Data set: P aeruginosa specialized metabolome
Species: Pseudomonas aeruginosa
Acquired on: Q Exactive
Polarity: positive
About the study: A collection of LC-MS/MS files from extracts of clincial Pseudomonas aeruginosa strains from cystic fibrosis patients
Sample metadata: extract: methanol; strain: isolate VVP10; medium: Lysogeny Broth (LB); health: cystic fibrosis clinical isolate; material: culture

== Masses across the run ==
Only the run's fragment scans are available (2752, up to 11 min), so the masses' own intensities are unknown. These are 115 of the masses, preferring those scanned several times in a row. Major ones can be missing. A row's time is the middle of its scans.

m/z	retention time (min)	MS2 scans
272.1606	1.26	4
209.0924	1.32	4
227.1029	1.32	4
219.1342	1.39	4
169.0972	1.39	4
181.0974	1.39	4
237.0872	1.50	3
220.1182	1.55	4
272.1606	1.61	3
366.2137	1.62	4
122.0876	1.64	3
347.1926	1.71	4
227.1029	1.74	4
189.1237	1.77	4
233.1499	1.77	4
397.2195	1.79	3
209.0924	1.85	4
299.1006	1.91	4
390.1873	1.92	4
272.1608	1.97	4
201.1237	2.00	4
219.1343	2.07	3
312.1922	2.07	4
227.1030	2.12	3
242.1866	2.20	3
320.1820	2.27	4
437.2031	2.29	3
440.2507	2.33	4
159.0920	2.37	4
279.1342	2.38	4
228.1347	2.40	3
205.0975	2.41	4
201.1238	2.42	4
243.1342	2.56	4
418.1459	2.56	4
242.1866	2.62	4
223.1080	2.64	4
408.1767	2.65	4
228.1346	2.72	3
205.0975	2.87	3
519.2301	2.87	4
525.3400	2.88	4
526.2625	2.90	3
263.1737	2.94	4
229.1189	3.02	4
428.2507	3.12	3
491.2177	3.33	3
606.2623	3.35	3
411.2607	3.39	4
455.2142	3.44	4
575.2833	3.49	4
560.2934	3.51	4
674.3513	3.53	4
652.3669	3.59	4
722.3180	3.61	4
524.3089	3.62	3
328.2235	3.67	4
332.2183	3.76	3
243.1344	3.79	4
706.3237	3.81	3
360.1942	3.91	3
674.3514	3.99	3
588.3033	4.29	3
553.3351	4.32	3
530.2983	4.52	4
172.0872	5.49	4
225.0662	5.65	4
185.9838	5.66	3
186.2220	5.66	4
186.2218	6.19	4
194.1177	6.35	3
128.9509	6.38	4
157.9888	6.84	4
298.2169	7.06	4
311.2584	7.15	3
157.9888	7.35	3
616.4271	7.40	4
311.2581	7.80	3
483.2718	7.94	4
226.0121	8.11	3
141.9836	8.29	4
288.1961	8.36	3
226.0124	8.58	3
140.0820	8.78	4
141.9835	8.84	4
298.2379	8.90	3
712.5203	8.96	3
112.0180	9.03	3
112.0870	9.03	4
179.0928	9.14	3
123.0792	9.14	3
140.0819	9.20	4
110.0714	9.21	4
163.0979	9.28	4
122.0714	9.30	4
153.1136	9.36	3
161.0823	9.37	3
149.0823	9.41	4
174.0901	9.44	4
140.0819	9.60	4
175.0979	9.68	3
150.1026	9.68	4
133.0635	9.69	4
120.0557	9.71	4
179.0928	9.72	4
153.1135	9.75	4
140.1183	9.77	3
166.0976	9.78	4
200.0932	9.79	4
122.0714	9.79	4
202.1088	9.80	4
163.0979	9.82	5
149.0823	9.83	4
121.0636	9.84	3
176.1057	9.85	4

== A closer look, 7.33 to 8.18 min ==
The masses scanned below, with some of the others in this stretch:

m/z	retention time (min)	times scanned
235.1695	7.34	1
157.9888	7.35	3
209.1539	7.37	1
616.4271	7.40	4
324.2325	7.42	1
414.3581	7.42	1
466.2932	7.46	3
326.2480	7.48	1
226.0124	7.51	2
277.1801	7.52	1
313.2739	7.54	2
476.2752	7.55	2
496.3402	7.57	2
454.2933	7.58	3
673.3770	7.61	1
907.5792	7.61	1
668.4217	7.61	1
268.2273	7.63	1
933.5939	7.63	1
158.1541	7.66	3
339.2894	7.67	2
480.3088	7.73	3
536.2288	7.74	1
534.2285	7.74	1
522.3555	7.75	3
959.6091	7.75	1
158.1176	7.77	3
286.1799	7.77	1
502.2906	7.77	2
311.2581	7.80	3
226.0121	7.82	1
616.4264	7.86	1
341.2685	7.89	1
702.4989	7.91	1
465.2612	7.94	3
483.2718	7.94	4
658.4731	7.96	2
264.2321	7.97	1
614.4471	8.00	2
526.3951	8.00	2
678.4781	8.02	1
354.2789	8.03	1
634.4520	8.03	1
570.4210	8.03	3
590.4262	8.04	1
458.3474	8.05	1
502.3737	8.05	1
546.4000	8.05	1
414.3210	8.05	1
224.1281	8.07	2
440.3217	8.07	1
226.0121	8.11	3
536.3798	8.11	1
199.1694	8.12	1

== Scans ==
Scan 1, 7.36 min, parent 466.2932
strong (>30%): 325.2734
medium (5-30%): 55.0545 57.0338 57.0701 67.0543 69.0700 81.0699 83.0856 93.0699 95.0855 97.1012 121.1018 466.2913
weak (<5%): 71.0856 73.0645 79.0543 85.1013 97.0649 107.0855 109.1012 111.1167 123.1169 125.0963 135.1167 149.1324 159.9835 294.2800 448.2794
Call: Fragments are those of a lysophosphatidylethanolamine. Mass fits LPE 17:1, C22H44NO7P, as [M+H]+.
Annotated peaks: 55.0545 C4H7+; 57.0338 C3H5O+; 57.0701 C4H9+; 67.0543 C5H7+; 69.0700 C5H9+; 81.0699 C6H9+; 83.0856 C6H11+; 93.0699 C7H9+; 95.0855 C7H11+; 97.1012 C7H13+; 107.0855 C8H11+; 109.1012 C8H13+; 121.1018 C9H13+; 135.1167 C10H15+; 325.2734 C20H37O3+; 466.2913 C22H45NO7P+ precursor

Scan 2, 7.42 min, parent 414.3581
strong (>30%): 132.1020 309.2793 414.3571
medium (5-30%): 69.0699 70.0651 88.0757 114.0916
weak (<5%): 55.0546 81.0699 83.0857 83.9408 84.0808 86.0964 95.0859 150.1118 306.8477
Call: The ion is C24H48NO4+. (p = 1.00). Class: Fatty Acyls.
Annotated peaks: 55.0546 C4H7+; 69.0699 C5H9+; 70.0651 C4H8N+; 81.0699 C6H9+; 83.0857 C6H11+; 84.0808 C5H10N+; 88.0757 C4H10NO+; 114.0916 C6H12NO+; 132.1020 C6H14NO2+; 150.1118 C6H16NO3+; 309.2793 C20H37O2+; 414.3571 C24H48NO4+ precursor

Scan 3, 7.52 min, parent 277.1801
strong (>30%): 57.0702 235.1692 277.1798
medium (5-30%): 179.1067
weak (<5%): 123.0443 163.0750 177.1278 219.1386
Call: The ion is C17H25O3+. (p = 0.99).
Annotated peaks: 57.0702 C4H9+; 179.1067 C11H15O2+ (loss of C6H10O); 235.1692 C15H23O2+ (loss of C2H2O); 277.1798 C17H25O3+ precursor

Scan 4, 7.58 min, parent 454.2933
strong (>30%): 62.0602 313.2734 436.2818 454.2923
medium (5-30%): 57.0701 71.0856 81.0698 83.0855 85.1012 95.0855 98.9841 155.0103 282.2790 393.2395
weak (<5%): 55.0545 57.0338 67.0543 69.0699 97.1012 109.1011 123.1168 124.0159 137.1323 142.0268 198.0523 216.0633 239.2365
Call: Level 3: LPE 16:0 | C21H44NO7P | [M+H]+.
Annotated peaks: 57.0338 C3H5O+; 57.0701 C4H9+; 62.0602 C2H8NO+; 67.0543 C5H7+; 69.0699 C5H9+; 71.0856 C5H11+; 81.0698 C6H9+; 83.0855 C6H11+; 85.1012 C6H13+; 95.0855 C7H11+; 98.9841 H4O4P+; 109.1011 C8H13+; 155.0103 C3H8O5P+; 282.2790 C18H36NO+; 313.2734 C19H37O3+; 393.2395 C19H38O6P+ (loss of C2H7NO); 436.2818 C21H43NO6P+ (loss of H2O); 454.2923 C21H45NO7P+ precursor

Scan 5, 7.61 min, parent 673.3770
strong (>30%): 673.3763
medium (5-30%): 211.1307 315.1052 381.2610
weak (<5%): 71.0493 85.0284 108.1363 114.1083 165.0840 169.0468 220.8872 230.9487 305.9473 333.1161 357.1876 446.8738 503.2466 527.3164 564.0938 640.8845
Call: [M+Na]+ of C32H58O13; a weak lead is Rha-Rha-C10-C10, CCCCCCCC(CC(=O)O)OC(=O)CC(CCCCCCC)OC1OC(C)C(O)C(O)C1OC1OC(C)C(O)C(O)C1O or something close to it. (p = 0.64). Class: Fatty Acyls.
Annotated peaks: 71.0493 C4H7O+; 85.0284 C4H5O2+; 169.0468 C6H10NaO4+; 211.1307 C10H20NaO3+; 315.1052 C12H20NaO8+; 333.1161 C12H22NaO9+; 357.1876 C16H30NaO7+; 381.2610 C20H38NaO5+; 503.2466 C22H40NaO11+; 673.3763 C32H58NaO13+ precursor

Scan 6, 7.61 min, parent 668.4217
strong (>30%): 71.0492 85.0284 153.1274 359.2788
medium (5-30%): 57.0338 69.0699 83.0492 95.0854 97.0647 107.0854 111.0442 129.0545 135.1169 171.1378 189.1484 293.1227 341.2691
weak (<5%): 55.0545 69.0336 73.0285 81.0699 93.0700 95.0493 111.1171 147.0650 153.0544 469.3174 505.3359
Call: Elutes with scan 5, and together they fit one molecule, C32H58O13, as [M+Na]+ there and [M+NH4]+ here. That would make the ion C32H62NO13+.
Structure candidates for C32H58O13 [M+NH4]+, most likely first: Rha-Rha-C10-C10, CCCCCCCC(CC(=O)O)OC(=O)CC(CCCCCCC)OC1OC(C)C(O)C(O)C1OC1OC(C)C(O)C(O)C1O: 0.33; CCCCCCCC(CC(=O)O)OC(=O)CC(CCCCCCC)OC1OC(C)C(O)C(OC2OC(C)C(O)C(O)C2O)C1O: 0.06; something else: 0.61
Annotated peaks: 57.0338 C3H5O+; 69.0336 C4H5O+; 69.0699 C5H9+; 71.0492 C4H7O+; 73.0285 C3H5O2+; 81.0699 C6H9+; 83.0492 C5H7O+; 85.0284 C4H5O2+; 93.0700 C7H9+; 95.0854 C7H11+; 97.0647 C6H9O+; 107.0854 C8H11+; 111.0442 C6H7O2+; 129.0545 C6H9O3+; 135.1169 C10H15+; 147.0650 C6H11O4+; 153.0544 C8H9O3+; 153.1274 C10H17O+; 171.1378 C10H19O2+; 189.1484 C10H21O3+; 293.1227 C12H21O8+; 341.2691 C20H37O4+; 359.2788 C20H39O5+

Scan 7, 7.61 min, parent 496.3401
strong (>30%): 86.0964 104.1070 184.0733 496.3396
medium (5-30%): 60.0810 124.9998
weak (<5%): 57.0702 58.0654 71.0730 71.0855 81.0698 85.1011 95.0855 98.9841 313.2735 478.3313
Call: LPC 16:0, C24H50NO7P, [M+H]+; lysophosphatidylcholine by its class-specific fragments. Branching and the place of the chain on the backbone are not determined.
Annotated peaks: 60.0810 C3H10N+; 86.0964 C5H12N+; 104.1070 C5H14NO+; 124.9998 C2H6O4P+; 184.0733 C5H15NO4P+; 496.3396 C24H51NO7P+ precursor

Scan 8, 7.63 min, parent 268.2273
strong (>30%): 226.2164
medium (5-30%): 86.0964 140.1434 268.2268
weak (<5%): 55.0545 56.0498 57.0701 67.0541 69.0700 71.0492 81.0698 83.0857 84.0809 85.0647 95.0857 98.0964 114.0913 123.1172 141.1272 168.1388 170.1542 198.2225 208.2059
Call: The ion is C16H30NO2+. (p = 0.95).
Annotated peaks: 71.0492 C4H7O+; 81.0698 C6H9+; 84.0809 C5H10N+; 86.0964 C5H12N+; 140.1434 C9H18N+; 226.2164 C14H28NO+ (loss of C2H2O); 268.2268 C16H30NO2+ precursor

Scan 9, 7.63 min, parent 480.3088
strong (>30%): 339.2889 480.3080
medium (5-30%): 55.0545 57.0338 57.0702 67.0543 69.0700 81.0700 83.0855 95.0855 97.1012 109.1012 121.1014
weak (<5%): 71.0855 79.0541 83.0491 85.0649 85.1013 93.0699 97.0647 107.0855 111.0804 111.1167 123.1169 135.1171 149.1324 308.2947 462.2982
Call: lysophosphatidylethanolamine; LPE 18:1; C23H46NO7P; [M+H]+.
Annotated peaks: 55.0545 C4H7+; 57.0338 C3H5O+; 57.0702 C4H9+; 67.0543 C5H7+; 69.0700 C5H9+; 81.0700 C6H9+; 83.0855 C6H11+; 93.0699 C7H9+; 95.0855 C7H11+; 97.1012 C7H13+; 109.1012 C8H13+; 121.1014 C9H13+; 339.2889 C21H39O3+; 480.3080 C23H47NO7P+ precursor

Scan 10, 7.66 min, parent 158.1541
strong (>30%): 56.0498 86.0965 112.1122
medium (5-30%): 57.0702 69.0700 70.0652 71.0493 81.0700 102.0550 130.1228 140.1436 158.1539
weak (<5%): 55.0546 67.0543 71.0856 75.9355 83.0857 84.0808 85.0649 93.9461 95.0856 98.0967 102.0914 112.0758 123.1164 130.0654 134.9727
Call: C9H20NO+; most likely C9H19NO as [M+H]+. No structure assigned. (p = 0.99).
Annotated peaks: 56.0498 C3H6N+; 57.0702 C4H9+; 69.0700 C5H9+ (loss of C4H11NO); 70.0652 C4H8N+ (loss of C5H12O); 71.0493 C4H7O+ (loss of C5H13N); 81.0700 C6H9+; 85.0649 C5H9O+ (loss of C4H11N); 86.0965 C5H12N+ (loss of C4H8O); 102.0914 C5H12NO+ (loss of C4H8); 112.1122 C7H14N+ (loss of C2H6O); 130.1228 C7H16NO+ (loss of C2H4); 140.1436 C9H18N+ (loss of H2O); 158.1539 C9H20NO+ precursor

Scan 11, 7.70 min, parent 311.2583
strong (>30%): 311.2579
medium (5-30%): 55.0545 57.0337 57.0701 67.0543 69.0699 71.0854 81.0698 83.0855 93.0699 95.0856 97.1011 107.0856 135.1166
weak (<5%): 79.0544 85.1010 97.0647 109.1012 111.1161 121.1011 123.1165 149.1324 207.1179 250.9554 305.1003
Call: C19H35O3+; most likely C19H36O4 as [M+H-H2O]+. No structure assigned. (p = 0.88). Class: Glycerolipids.
Annotated peaks: 55.0545 C4H7+; 57.0337 C3H5O+; 57.0701 C4H9+; 67.0543 C5H7+; 69.0699 C5H9+; 71.0854 C5H11+; 79.0544 C6H7+; 81.0698 C6H9+; 83.0855 C6H11+; 85.1010 C6H13+; 93.0699 C7H9+; 95.0856 C7H11+; 97.0647 C6H9O+; 97.1011 C7H13+; 107.0856 C8H11+; 109.1012 C8H13+; 111.1161 C8H15+; 121.1011 C9H13+; 123.1165 C9H15+; 135.1166 C10H15+; 149.1324 C11H17+; 311.2579 C19H35O3+ precursor

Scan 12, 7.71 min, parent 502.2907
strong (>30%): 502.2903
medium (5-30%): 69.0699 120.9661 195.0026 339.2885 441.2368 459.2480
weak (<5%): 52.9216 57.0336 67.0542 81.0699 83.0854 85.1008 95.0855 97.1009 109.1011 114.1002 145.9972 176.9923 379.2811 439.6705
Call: Elutes with scan 9, and together they fit one molecule, C23H46NO7P, as [M+H]+ there and [M+Na]+ here. So this ion is probably C23H46NNaO7P+.
Annotated peaks: 57.0336 C3H5O+; 67.0542 C5H7+; 69.0699 C5H9+; 81.0699 C6H9+; 83.0854 C6H11+; 85.1008 C6H13+; 95.0855 C7H11+; 97.1009 C7H13+; 109.1011 C8H13+; 145.9972 C2H6NNaO3P+; 176.9923 C3H7NaO5P+; 195.0026 C3H9NaO6P+; 339.2885 C21H39O3+; 379.2811 C21H40NaO4+; 441.2368 C21H39NaO6P+ (loss of C2H7NO); 459.2480 C21H41NaO7P+ (loss of C2H5N); 502.2903 C23H46NNaO7P+ precursor

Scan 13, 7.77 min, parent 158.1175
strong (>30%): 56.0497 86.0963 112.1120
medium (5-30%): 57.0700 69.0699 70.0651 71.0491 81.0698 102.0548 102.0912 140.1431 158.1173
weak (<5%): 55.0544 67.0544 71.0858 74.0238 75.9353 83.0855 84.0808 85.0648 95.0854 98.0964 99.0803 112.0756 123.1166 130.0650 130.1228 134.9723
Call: C8H16NO2+; most likely C8H15NO2 as [M+H]+. No structure assigned. (p = 0.80). Class: Carboxylic acids and derivatives.
Annotated peaks: 56.0497 C3H6N+; 57.0700 C4H9+; 69.0699 C5H9+ (loss of C3H7NO2); 70.0651 C4H8N+ (loss of C4H8O2); 71.0491 C4H7O+ (loss of C4H9NO); 81.0698 C6H9+ (loss of C2H7NO2); 85.0648 C5H9O+ (loss of C3H7NO); 86.0963 C5H12N+ (loss of C3H4O2); 102.0548 C4H8NO2+ (loss of C4H8); 102.0912 C5H12NO+ (loss of C3H4O); 112.1120 C7H14N+ (loss of CH2O2); 130.1228 C7H16NO+ (loss of CO); 158.1173 C8H16NO2+ precursor

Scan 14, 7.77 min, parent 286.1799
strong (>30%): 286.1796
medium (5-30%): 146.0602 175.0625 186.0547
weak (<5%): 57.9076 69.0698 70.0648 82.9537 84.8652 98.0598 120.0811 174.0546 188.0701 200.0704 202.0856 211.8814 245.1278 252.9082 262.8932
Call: C18H24NO2+; most likely C18H23NO2 as [M+H]+. No structure assigned. (p = 0.95). Class: Quinolines and derivatives.
Structure candidates for C18H23NO2 [M+H]+, most likely first: 1-hydroxy-2-(non-1-en-1-yl)quinolin-4-one, CCCCCCCC=Cc1cc(=O)c2ccccc2n1O: 0.21; CCCCCCCC=Cc1[nH]c2ccccc2c(=O)c1O (in silico): 0.16; something else: 0.63
Annotated peaks: 69.0698 C5H9+; 70.0648 C4H8N+; 98.0598 C5H8NO+; 120.0811 C8H10N+; 146.0602 C9H8NO+; 174.0546 C10H8NO2+; 175.0625 C10H9NO2+•; 186.0547 C11H8NO2+; 188.0701 C11H10NO2+ (loss of C7H14); 200.0704 C12H10NO2+ (loss of C6H14); 202.0856 C12H12NO2+ (loss of C6H12); 286.1796 C18H24NO2+ precursor

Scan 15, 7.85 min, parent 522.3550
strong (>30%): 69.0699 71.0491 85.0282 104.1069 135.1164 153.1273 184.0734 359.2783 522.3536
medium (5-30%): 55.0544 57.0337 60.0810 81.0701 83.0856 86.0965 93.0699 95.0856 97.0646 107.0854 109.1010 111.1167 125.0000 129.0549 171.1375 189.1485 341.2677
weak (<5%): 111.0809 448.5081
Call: lysophosphatidylcholine; LPC 18:1; C26H52NO7P; [M+H]+.
Annotated peaks: 55.0544 C4H7+; 57.0337 C3H5O+; 60.0810 C3H10N+; 69.0699 C5H9+; 71.0491 C4H7O+; 81.0701 C6H9+; 83.0856 C6H11+; 85.0282 C4H5O2+; 86.0965 C5H12N+; 93.0699 C7H9+; 95.0856 C7H11+; 97.0646 C6H9O+; 104.1069 C5H14NO+; 107.0854 C8H11+; 109.1010 C8H13+; 111.0809 C7H11O+; 111.1167 C8H15+; 125.0000 C2H6O4P+; 129.0549 C6H9O3+; 135.1164 C10H15+; 153.1273 C10H17O+; 171.1375 C10H19O2+; 184.0734 C5H15NO4P+; 189.1485 C10H21O3+; 341.2677 C20H37O4+; 522.3536 C26H53NO7P+ precursor

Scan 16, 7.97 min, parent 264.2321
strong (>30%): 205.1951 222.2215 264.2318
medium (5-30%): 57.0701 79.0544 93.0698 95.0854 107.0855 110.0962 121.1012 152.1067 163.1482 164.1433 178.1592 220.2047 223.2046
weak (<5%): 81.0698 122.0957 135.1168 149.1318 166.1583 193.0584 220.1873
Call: The ion is C17H30NO+. (p = 0.95).
Annotated peaks: 57.0701 C4H9+; 79.0544 C6H7+; 93.0698 C7H9+; 95.0854 C7H11+; 107.0855 C8H11+; 110.0962 C7H12N+; 121.1012 C9H13+; 149.1318 C11H17+; 152.1067 C9H14NO+; 163.1482 C12H19+; 164.1433 C11H18N+; 166.1583 C11H20N+ (loss of C6H10O); 178.1592 C12H20N+ (loss of C5H10O); 205.1951 C15H25+ (loss of C2H5NO); 222.2215 C15H28N+ (loss of C2H2O); 264.2318 C17H30NO+ precursor

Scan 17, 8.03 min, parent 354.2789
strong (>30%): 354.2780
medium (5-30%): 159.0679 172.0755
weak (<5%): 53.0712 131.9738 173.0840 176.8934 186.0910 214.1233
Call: C24H36NO+; most likely C24H35NO as [M+H]+. No structure assigned. (p = 0.98). Class: Quinolines and derivatives.
Structure candidates for C24H35NO [M+H]+, most likely first: CCCCCCCCC=CCCCCCc1cc(=O)c2ccccc2[nH]1 (in silico): 0.12; something else: 0.88
Annotated peaks: 159.0679 C10H9NO+•; 172.0755 C11H10NO+; 186.0910 C12H12NO+; 214.1233 C14H16NO+; 354.2780 C24H36NO+ precursor

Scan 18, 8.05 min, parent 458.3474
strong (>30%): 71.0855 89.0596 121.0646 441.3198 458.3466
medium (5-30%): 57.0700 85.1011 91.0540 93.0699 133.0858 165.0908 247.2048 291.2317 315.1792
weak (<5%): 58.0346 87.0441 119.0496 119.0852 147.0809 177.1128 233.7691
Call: [M+NH4]+ of C25H44O6; a weak lead is CCCCCCC(C)(C)c1ccc(OCCOCCOCCOCCOCCO)cc1 or something close to it. (p = 0.52). Class: Benzene and substituted derivatives.
Structure candidates for C25H44O6 [M+NH4]+, most likely first: CCCCCCC(C)(C)c1ccc(OCCOCCOCCOCCOCCO)cc1: 0.40; CCCCCCCCCc1ccc(OCCOCCOCCOCCOCCO)cc1: 0.12; CCC(C)CCC(CC)c1ccc(OCCOCCOCCOCCOCCO)cc1: 0.03; something else: 0.45
Annotated peaks: 57.0700 C4H9+; 71.0855 C5H11+; 85.1011 C6H13+; 91.0540 C7H7+; 93.0699 C7H9+; 121.0646 C8H9O+; 147.0809 C10H11O+; 165.0908 C10H13O2+; 247.2048 C17H27O+; 315.1792 C16H27O6+; 441.3198 C25H45O6+ (loss of NH3); 458.3466 C25H48NO6+ precursor

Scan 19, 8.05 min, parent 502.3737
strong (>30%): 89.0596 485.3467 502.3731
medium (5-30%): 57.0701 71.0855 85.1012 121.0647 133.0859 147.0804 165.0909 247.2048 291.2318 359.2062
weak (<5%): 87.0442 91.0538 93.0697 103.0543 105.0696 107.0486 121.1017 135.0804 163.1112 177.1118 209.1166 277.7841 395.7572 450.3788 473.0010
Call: C27H52NO7+; most likely C27H48O7 as [M+NH4]+. No structure assigned. (p = 0.95). Class: Benzene and substituted derivatives.
Structure candidates for C27H48O7 [M+NH4]+, most likely first: CCCCCCC(C)(C)c1ccc(OCCOCCOCCOCCOCCOCCO)cc1: 0.21; CCCCCCCCCc1ccc(OCCOCCOCCOCCOCCOCCO)cc1: 0.14; something else: 0.65
Annotated peaks: 57.0701 C4H9+; 71.0855 C5H11+; 85.1012 C6H13+; 87.0442 C4H7O2+; 91.0538 C7H7+; 93.0697 C7H9+; 121.0647 C8H9O+; 147.0804 C10H11O+; 165.0909 C10H13O2+; 247.2048 C17H27O+; 359.2062 C18H31O7+; 485.3467 C27H49O7+ (loss of NH3); 502.3731 C27H52NO7+ precursor

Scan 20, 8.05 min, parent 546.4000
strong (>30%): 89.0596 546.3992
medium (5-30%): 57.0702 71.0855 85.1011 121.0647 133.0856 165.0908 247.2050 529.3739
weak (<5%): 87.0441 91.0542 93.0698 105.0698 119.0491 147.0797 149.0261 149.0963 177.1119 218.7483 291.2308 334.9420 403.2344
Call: [M+NH4]+ of C29H52O8; best candidate, uncertain: CCCCCCCCCc1ccc(OCCOCCOCCOCCOCCOCCOCCO)cc1. (p = 0.56).
Structure candidates for C29H52O8 [M+NH4]+, most likely first: CCCCCCCCCc1ccc(OCCOCCOCCOCCOCCOCCOCCO)cc1: 0.56; CCCCCCC(C)(C)c1ccc(OCCOCCOCCOCCOCCOCCOCCO)cc1: 0.09; CCC(C)CCC(CC)c1ccc(OCCOCCOCCOCCOCCOCCOCCO)cc1: 0.04; something else: 0.31
Annotated peaks: 57.0702 C4H9+; 71.0855 C5H11+; 85.1011 C6H13+; 87.0441 C4H7O2+; 91.0542 C7H7+; 93.0698 C7H9+; 105.0698 C8H9+; 119.0491 C8H7O+; 121.0647 C8H9O+; 147.0797 C10H11O+; 149.0963 C10H13O+; 165.0908 C10H13O2+; 247.2050 C17H27O+; 529.3739 C29H53O8+ (loss of NH3); 546.3992 C29H56NO8+ precursor

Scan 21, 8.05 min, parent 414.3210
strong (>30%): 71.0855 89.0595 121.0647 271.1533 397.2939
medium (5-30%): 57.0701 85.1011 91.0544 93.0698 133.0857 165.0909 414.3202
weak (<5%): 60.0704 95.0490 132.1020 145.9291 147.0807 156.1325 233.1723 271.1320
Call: The ion is C23H44NO5+. (p = 1.00).
Annotated peaks: 57.0701 C4H9+; 71.0855 C5H11+; 85.1011 C6H13+; 91.0544 C7H7+; 93.0698 C7H9+; 121.0647 C8H9O+; 147.0807 C10H11O+; 165.0909 C10H13O2+; 271.1533 C14H23O5+; 397.2939 C23H41O5+ (loss of NH3); 414.3202 C23H44NO5+ precursor

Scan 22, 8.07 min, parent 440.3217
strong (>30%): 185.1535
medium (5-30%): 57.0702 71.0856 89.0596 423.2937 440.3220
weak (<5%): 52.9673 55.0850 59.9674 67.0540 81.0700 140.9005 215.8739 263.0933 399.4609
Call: [M+NH4]+ of C21H42O8; best candidate, uncertain: CCCCCCCCC(=O)OCCOCCOCCOCCOCCOCCO. (p = 0.64).
Structure candidates for C21H42O8 [M+NH4]+, most likely first: CCCCCCCCC(=O)OCCOCCOCCOCCOCCOCCO: 0.64; CC(CC(=O)OCCOCCOCCOCCOCCOCCO)CC(C)(C)C: 0.05; something else: 0.31
Annotated peaks: 57.0702 C4H9+; 71.0856 C5H11+; 81.0700 C6H9+; 89.0596 C4H9O2+; 185.1535 C11H21O2+; 440.3220 C21H46NO8+ precursor

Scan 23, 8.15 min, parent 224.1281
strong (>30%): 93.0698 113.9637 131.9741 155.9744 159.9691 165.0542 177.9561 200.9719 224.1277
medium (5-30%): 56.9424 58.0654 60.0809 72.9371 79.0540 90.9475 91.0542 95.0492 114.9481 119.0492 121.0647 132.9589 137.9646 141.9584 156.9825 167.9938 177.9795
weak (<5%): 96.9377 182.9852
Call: The ion is C12H18NO3+. This scan alone may not settle the call. Some main peaks are unassigned, so the spectrum may be mixed.

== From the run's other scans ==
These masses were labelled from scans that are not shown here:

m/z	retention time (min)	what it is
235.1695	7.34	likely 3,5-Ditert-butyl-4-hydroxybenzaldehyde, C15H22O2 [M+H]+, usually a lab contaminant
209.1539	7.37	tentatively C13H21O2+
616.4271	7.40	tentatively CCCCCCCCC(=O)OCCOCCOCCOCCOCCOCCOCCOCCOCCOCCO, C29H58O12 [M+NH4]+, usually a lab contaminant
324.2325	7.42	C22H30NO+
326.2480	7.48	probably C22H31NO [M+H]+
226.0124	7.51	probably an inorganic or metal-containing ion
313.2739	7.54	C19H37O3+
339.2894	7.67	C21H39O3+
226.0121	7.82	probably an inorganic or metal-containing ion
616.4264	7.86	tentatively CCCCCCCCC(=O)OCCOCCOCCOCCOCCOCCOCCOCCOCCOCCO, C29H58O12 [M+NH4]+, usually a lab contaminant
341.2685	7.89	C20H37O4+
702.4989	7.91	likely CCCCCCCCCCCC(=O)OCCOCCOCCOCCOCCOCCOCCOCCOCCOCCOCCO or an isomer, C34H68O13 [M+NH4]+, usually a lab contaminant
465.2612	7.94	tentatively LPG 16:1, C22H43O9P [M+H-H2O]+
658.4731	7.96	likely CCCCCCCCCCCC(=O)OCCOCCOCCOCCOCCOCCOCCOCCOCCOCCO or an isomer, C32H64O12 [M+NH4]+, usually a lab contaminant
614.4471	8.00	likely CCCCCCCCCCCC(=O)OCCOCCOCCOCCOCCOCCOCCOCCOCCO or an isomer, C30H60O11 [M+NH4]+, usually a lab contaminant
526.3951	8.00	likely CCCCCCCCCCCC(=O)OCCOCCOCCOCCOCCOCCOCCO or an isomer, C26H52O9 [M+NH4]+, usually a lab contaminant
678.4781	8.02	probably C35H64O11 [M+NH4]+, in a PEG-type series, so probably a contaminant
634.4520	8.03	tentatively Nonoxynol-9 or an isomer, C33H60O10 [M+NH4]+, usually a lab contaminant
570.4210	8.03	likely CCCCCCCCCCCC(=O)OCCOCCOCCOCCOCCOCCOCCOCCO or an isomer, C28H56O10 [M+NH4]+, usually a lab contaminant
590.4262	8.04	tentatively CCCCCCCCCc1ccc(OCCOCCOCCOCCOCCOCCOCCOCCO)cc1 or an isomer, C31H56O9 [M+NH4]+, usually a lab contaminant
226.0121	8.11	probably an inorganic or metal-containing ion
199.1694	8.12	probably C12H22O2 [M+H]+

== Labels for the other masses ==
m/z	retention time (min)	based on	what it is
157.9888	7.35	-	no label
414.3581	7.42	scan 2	C24H48NO4+
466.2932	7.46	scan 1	LPE 17:1, C22H44NO7P [M+H]+
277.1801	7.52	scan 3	C17H25O3+
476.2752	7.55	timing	probably [M+Na]+ of the molecule that gives 454.2933 (LPE 16:0)
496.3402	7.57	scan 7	LPC 16:0, C24H50NO7P [M+H]+
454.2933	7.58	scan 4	LPE 16:0, C21H44NO7P [M+H]+
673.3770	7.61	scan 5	tentatively Rha-Rha-C10-C10 or an isomer, C32H58O13 [M+Na]+
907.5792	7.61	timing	probably [2M+H]+ of the molecule that gives 454.2933 (LPE 16:0)
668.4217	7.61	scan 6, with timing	probably [M+NH4]+ of the molecule that gives 673.3770 (tentatively Rha-Rha-C10-C10 or an isomer)
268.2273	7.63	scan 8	C16H30NO2+
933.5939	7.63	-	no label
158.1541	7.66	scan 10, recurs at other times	probably C9H19NO [M+H]+ (perhaps background, or a peak's tail)
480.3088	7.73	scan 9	LPE 18:1, C23H46NO7P [M+H]+
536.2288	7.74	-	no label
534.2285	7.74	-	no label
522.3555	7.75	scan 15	LPC 18:1, C26H52NO7P [M+H]+
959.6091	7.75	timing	probably [2M+H]+ of the molecule that gives 480.3088 (LPE 18:1)
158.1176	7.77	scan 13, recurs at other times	probably C8H15NO2 [M+H]+ (perhaps background, or a peak's tail)
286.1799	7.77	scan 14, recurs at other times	probably C18H23NO2 [M+H]+ (perhaps background, or a peak's tail)
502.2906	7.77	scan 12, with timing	probably [M+Na]+ of the molecule that gives 480.3088 (LPE 18:1)
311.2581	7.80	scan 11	probably C19H36O4 [M+H-H2O]+
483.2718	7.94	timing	probably [M+H]+ of the molecule that gives 465.2612 (tentatively LPG 16:1)
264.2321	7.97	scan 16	C17H30NO+
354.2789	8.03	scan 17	probably C24H35NO [M+H]+
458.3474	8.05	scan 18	tentatively CCCCCCC(C)(C)c1ccc(OCCOCCOCCOCCOCCO)cc1 or an isomer, C25H44O6 [M+NH4]+, usually a lab contaminant
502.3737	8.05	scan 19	probably C27H48O7 [M+NH4]+, in a PEG-type series, so probably a contaminant
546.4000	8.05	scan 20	tentatively CCCCCCCCCc1ccc(OCCOCCOCCOCCOCCOCCOCCO)cc1, C29H52O8 [M+NH4]+, usually a lab contaminant
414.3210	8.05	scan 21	C23H44NO5+, in a PEG-type series, so probably a contaminant
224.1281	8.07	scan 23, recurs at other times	probably C12H18NO3+ (the spectrum may be mixed) (perhaps background, or a peak's tail)
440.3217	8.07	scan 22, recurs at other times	tentatively CCCCCCCCC(=O)OCCOCCOCCOCCOCCOCCO, C21H42O8 [M+NH4]+, usually a lab contaminant (perhaps background, or a peak's tail)
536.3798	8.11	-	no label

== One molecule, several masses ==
- At 7.58 min, 3 masses probably come from one molecule, LPE 16:0 (C21H44NO7P): 454.2933 [M+H]+, 476.2752 [M+Na]+ and 907.5792 [2M+H]+.
- At 7.61 min, 2 masses probably come from one molecule, tentatively Rha-Rha-C10-C10 or an isomer (C32H58O13): 673.3770 [M+Na]+ and 668.4217 [M+NH4]+.
- At 7.73 min, 3 masses probably come from one molecule, LPE 18:1 (C23H46NO7P): 480.3088 [M+H]+, 502.2906 [M+Na]+ and 959.6091 [2M+H]+.
- At 7.94 min, 2 masses probably come from one molecule, tentatively LPG 16:1 (C22H43O9P): 465.2612 [M+H-H2O]+ and 483.2718 [M+H]+.